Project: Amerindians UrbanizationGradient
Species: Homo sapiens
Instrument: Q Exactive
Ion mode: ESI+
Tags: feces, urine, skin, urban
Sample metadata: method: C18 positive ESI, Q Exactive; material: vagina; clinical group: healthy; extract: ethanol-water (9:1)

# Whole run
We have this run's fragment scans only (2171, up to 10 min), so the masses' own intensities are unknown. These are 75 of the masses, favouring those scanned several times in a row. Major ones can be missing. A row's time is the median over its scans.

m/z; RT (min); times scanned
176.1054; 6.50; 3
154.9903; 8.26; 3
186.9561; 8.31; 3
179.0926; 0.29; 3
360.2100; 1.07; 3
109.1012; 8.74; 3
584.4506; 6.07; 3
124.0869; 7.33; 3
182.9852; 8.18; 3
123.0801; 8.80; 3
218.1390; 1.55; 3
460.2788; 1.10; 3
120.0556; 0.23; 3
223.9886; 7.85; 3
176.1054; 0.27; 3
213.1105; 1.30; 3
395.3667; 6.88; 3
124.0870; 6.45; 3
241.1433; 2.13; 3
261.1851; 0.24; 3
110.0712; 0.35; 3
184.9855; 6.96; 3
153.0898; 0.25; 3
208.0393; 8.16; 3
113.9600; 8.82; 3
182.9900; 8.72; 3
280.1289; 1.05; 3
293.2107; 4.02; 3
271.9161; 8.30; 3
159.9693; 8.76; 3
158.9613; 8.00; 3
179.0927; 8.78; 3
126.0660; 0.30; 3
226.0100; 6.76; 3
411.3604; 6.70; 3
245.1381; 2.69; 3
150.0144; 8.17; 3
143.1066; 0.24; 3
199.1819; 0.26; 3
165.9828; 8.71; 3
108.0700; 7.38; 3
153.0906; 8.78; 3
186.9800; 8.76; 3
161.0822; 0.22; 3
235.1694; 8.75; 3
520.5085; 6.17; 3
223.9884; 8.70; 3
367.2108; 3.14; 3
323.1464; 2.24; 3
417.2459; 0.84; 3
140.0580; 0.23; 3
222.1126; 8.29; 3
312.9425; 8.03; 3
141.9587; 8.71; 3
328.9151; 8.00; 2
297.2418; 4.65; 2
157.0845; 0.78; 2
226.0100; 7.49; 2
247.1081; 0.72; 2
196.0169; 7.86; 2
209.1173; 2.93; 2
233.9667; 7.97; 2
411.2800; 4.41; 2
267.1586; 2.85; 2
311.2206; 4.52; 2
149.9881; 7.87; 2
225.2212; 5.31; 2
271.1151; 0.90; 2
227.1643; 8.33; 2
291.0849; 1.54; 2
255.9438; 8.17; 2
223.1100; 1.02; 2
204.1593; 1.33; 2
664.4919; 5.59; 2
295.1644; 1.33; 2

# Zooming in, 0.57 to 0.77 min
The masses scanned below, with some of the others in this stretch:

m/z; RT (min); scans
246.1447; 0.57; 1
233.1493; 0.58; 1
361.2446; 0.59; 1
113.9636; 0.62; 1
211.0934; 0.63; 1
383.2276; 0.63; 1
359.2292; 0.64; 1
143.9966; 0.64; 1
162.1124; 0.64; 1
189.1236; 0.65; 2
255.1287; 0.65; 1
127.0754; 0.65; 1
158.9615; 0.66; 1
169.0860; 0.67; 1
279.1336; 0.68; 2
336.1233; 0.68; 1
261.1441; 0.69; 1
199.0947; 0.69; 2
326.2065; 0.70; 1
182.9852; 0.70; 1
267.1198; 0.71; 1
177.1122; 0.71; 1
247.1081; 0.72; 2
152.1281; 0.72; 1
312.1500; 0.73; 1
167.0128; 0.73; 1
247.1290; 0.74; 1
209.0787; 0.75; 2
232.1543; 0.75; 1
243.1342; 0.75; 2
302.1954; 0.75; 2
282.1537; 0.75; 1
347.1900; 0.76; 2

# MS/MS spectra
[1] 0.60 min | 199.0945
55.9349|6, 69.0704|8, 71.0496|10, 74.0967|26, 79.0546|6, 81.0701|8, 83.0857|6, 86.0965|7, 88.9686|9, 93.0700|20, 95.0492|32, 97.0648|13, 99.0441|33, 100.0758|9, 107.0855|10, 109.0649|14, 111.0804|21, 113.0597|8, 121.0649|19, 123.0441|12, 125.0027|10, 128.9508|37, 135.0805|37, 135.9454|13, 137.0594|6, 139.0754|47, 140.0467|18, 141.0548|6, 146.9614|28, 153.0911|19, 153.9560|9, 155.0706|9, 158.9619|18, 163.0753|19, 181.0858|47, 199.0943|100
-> Small ions: 155.0706 C8H11O3+, 83.0857 C6H11+, 71.0496 C4H7O+, 69.0704 C5H9+.

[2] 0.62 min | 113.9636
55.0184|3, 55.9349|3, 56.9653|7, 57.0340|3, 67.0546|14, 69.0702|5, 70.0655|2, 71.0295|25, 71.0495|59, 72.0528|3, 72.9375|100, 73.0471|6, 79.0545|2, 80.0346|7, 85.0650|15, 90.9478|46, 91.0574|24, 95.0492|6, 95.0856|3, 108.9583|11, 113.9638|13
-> Probably not a sample metabolite as such: iron adduct ion, FeC2H4NO+.

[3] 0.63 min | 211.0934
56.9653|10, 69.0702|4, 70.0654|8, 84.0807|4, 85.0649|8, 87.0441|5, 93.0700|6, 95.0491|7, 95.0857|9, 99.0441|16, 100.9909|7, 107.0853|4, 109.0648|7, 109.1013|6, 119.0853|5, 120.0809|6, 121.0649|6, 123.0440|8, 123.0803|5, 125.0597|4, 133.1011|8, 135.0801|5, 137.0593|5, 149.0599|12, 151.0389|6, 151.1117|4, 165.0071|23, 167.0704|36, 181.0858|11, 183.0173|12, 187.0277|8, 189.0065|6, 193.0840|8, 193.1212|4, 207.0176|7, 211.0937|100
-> Precursor loses H2O to 193.0840. Small ions: 109.1013 C8H13+, 95.0857 C7H11+, 87.0441 C4H7O2+, 69.0702 C5H9+.

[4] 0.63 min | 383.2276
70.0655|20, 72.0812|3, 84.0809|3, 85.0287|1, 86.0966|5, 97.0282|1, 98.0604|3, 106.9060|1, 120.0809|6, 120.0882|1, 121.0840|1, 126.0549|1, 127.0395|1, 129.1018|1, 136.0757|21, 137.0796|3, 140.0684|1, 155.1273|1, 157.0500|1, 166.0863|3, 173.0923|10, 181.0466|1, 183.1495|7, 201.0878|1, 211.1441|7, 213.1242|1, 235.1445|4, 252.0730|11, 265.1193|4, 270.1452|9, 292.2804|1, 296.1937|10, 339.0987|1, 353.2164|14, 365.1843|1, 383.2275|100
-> Ion C16H32N4NaO5+, likely [M+Na]+ of C16H32N4O5; structure open. This ion alone may not settle the call.
Peaks:
  70.0655 = C4H8N+
  72.0812 = C4H10N+
  84.0809 = C5H10N+
  85.0287 = C4H5O2+
  86.0966 = C5H12N+
  97.0282 = C5H5O2+
  98.0604 = C5H8NO+
  120.0809 = C8H10N+
  126.0549 = C6H8NO2+
  129.1018 = C6H13N2O+
  136.0757 = C8H10NO+
  166.0863 = C9H12NO2+
  173.0923 = C7H13N2O3+
  181.0466 = C7H10NaO4+
  183.1495 = C10H19N2O+
  211.1441 = C11H19N2O2+ (C5H13N2NaO3 lost)
  235.1445 = C13H19N2O2+
  296.1937 = C13H27N3NaO3+ (C3H5NO2 lost)
  353.2164 = C15H30N4NaO4+ (CH2O lost)
  383.2275 = C16H32N4NaO5+ (precursor)

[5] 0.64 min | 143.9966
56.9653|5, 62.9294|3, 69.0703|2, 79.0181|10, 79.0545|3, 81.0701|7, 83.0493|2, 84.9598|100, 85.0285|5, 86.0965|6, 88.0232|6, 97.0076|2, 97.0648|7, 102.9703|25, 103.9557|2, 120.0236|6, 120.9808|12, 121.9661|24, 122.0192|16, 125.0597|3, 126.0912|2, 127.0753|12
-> Likely inorganic or metal-containing ion.

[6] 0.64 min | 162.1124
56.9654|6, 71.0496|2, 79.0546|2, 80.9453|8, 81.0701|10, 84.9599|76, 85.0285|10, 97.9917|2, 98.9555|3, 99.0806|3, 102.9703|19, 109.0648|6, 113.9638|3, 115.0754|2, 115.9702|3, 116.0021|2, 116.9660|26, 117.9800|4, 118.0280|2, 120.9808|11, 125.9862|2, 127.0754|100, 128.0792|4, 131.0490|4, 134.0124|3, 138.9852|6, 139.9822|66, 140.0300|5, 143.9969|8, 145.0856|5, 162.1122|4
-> Ion C7H16NO3+, likely [M+NH4]+ of C7H12O3; structure open. Some main peaks are unassigned, so the spectrum may be mixed.

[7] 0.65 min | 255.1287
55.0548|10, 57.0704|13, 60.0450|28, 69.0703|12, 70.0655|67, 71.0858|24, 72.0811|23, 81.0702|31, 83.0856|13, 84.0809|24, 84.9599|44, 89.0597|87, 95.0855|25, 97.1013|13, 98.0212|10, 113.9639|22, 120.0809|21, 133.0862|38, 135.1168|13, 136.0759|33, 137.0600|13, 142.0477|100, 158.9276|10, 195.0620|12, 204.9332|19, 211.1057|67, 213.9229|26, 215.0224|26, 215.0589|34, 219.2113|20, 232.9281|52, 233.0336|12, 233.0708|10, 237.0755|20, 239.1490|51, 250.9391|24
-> Small ions: 120.0809 C8H10N+, 84.0809 C5H10N+, 72.0811 C4H10N+, 70.0655 C4H8N+, 60.0450 C2H6NO+, 55.0548 C4H7+.

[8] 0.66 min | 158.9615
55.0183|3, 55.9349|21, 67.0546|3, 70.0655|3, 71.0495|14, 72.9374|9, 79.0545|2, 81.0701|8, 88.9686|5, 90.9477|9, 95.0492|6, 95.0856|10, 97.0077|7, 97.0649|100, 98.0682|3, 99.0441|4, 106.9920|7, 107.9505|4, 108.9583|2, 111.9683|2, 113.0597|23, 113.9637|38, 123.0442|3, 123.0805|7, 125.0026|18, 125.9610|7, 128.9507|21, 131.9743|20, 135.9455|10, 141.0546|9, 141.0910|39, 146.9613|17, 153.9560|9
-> Likely salt cluster ion.

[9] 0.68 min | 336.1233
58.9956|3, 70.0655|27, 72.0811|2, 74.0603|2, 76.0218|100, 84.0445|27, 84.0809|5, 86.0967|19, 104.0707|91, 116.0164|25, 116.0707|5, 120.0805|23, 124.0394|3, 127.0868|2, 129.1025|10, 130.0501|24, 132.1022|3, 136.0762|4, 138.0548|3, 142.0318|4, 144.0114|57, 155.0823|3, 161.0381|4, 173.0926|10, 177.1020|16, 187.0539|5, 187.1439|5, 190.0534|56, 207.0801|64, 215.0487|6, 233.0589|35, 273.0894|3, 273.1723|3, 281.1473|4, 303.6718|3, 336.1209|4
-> [M+H]+ of C12H21N3O6S; probably Glutathione ethyl ester, CCOC(=O)CNC(=O)C(CS)NC(=O)CCC(N)C(=O)O or a near isomer. Class: Carboxylic acids and derivatives.
Peaks:
  70.0655 = C4H8N+
  76.0218 = C2H6NS+
  84.0445 = C4H6NO+
  84.0809 = C5H10N+
  86.0967 = C5H12N+
  104.0707 = C4H10NO2+
  116.0164 = C4H6NOS+
  116.0707 = C5H10NO2+
  120.0805 = C8H10N+
  129.1025 = C6H13N2O+
  130.0501 = C5H8NO3+
  136.0762 = C8H10NO+
  142.0318 = C6H8NOS+ (C6H14N2O5 lost)
  144.0114 = C5H6NO2S+ (C7H16N2O4 lost)
  161.0381 = C5H9N2O2S+ (C7H13NO4 lost)
  173.0926 = C7H13N2O3+ (C5H9NO3S lost)
  177.1020 = C10H13N2O+
  187.0539 = C7H11N2O2S+ (C5H11NO4 lost)
  187.1439 = C9H19N2O2+ (C3H3NO4S lost)
  190.0534 = C7H12NO3S+ (C5H10N2O3 lost)
  207.0801 = C7H15N2O3S+ (C5H7NO3 lost)
  215.0487 = C8H11N2O3S+ (C4H11NO3 lost)
  233.0589 = C8H13N2O4S+ (C4H9NO2 lost)
  336.1209 = C12H22N3O6S+ (precursor)

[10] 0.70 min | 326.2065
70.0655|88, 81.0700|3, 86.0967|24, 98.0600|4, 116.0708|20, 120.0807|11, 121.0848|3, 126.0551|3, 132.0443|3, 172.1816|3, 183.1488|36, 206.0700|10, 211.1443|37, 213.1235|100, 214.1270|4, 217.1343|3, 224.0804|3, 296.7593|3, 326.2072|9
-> [M+H]+ of C16H27N3O4; a weak lead is Ile-Pro-Pro, CCC(C)C(N)C(=O)N1CCCC1C(=O)N1CCCC1C(=O)O or something close to it. Class: Polypeptides.
Peaks:
  70.0655 = C4H8N+
  86.0967 = C5H12N+
  116.0708 = C5H10NO2+
  120.0807 = C8H10N+
  183.1488 = C10H19N2O+ (C6H9NO3 lost)
  211.1443 = C11H19N2O2+ (C5H9NO2 lost)
  213.1235 = C10H17N2O3+ (C6H11NO lost)
  326.2072 = C16H28N3O4+ (precursor)

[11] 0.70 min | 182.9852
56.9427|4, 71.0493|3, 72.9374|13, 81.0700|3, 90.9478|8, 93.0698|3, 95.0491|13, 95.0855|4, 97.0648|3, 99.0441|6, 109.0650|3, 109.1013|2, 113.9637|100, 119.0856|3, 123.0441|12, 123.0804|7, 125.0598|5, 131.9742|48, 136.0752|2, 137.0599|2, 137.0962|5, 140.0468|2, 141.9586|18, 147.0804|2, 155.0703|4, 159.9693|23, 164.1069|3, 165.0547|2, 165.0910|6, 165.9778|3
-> Probably not a sample metabolite as such: iron adduct ion, FeC5H7N2O2+.

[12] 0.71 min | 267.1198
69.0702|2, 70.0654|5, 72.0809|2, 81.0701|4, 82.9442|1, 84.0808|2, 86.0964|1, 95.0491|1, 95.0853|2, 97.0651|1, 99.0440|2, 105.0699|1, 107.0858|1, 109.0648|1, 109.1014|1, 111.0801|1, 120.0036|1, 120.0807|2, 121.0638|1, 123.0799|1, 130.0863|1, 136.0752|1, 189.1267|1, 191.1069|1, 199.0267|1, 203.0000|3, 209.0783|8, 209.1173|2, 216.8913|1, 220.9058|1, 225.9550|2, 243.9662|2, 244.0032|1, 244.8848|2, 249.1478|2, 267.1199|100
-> Small ions: 120.0807 C8H10N+, 109.1014 C8H13+, 107.0858 C8H11+, 105.0699 C8H9+, 97.0651 C6H9O+, 95.0853 C7H11+, 86.0964 C5H12N+, 84.0808 C5H10N+, 81.0701 C6H9+, 72.0809 C4H10N+, 70.0654 C4H8N+, 69.0702 C5H9+.

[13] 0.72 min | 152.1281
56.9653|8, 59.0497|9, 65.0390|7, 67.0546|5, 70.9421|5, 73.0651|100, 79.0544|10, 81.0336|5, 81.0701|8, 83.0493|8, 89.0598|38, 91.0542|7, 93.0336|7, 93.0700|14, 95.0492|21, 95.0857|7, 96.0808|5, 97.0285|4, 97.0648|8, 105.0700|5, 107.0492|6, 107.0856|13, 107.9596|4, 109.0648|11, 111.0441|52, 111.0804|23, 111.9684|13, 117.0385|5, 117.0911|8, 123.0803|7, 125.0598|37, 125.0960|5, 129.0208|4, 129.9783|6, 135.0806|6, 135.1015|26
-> [M+NH4]+ of C6H14O3; best candidate, uncertain: 2-(2-Ethoxyethoxy)ethanol, CCOCCOCCO.

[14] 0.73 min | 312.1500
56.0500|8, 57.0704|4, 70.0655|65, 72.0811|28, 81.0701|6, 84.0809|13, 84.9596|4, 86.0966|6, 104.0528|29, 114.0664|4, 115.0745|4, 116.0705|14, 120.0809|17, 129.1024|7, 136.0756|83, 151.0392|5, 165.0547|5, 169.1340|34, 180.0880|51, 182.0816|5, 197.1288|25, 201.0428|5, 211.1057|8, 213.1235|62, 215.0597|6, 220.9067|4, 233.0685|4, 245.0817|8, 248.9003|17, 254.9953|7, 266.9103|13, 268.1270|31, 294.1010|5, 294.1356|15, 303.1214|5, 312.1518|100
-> Ranked ion formulas (unconfirmed): C13H22N5O2S+, score 0.16. Small ions: 169.1340 C9H17N2O+, 120.0809 C8H10N+, 86.0966 C5H12N+, 84.0809 C5H10N+, 81.0701 C6H9+, 72.0811 C4H10N+, 70.0655 C4H8N+, 56.0500 C3H6N+.

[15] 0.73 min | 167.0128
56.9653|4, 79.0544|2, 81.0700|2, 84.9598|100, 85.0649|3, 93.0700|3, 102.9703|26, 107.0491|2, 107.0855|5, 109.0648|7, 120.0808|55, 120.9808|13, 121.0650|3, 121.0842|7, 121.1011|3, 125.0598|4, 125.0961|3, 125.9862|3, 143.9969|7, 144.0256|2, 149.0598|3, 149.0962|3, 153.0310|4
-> Probably not a sample metabolite as such: calcium adduct ion, CaC5H7N2O2+. This scan alone may not settle the call.

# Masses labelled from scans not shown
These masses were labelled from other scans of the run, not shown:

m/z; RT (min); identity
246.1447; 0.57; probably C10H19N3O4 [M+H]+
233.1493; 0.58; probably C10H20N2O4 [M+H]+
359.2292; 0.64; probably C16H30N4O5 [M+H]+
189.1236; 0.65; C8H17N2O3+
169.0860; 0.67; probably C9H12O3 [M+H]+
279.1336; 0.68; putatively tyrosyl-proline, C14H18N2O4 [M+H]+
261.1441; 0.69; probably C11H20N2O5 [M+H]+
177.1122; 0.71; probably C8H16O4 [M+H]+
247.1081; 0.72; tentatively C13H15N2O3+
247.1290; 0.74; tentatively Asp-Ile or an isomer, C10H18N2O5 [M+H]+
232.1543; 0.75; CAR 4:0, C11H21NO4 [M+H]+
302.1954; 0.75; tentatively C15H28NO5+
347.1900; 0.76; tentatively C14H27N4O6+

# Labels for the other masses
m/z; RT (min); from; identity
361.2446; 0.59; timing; probably [M+H]+ of the molecule that gives 383.2276 (C16H32N4O5)
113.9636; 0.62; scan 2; probably an iron adduct ion
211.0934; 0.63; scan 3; no label
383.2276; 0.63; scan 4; probably C16H32N4O5 [M+Na]+
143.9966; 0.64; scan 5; probably an inorganic or metal-containing ion
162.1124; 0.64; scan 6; probably C7H12O3 [M+NH4]+ (the spectrum may be mixed)
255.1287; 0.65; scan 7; no label
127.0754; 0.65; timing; probably [M+H-H2O]+ of the molecule that gives 162.1124 (C7H12O3)
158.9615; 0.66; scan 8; probably a salt cluster ion
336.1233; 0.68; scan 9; likely Glutathione ethyl ester or an isomer, C12H21N3O6S [M+H]+
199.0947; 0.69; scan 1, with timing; probably [M+Na]+ of the molecule that gives 177.1122 (C8H16O4)
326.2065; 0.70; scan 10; tentatively Ile-Pro-Pro or an isomer, C16H27N3O4 [M+H]+
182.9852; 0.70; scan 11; probably an iron adduct ion
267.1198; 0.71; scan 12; no label
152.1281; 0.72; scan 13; tentatively 2-(2-Ethoxyethoxy)ethanol, C6H14O3 [M+NH4]+, usually a lab contaminant
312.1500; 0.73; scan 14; no label
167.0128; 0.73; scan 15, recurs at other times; probably a calcium adduct ion (perhaps background, or a peak's tail)
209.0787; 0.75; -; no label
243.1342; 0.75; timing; probably [M+H-H2O]+ of the molecule that gives 261.1441 (C11H20N2O5)
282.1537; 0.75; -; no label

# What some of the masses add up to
- At 0.63 min, 2 masses probably come from one molecule, C16H32N4O5: 383.2276 [M+Na]+ and 361.2446 [M+H]+.
- At 0.64 min, 2 masses probably come from one molecule, C7H12O3: 162.1124 [M+NH4]+ and 127.0754 [M+H-H2O]+.
- At 0.69 min, 2 masses probably come from one molecule, C11H20N2O5: 261.1441 [M+H]+ and 243.1342 [M+H-H2O]+.
- At 0.71 min, 2 masses probably come from one molecule, C8H16O4: 177.1122 [M+H]+ and 199.0947 [M+Na]+.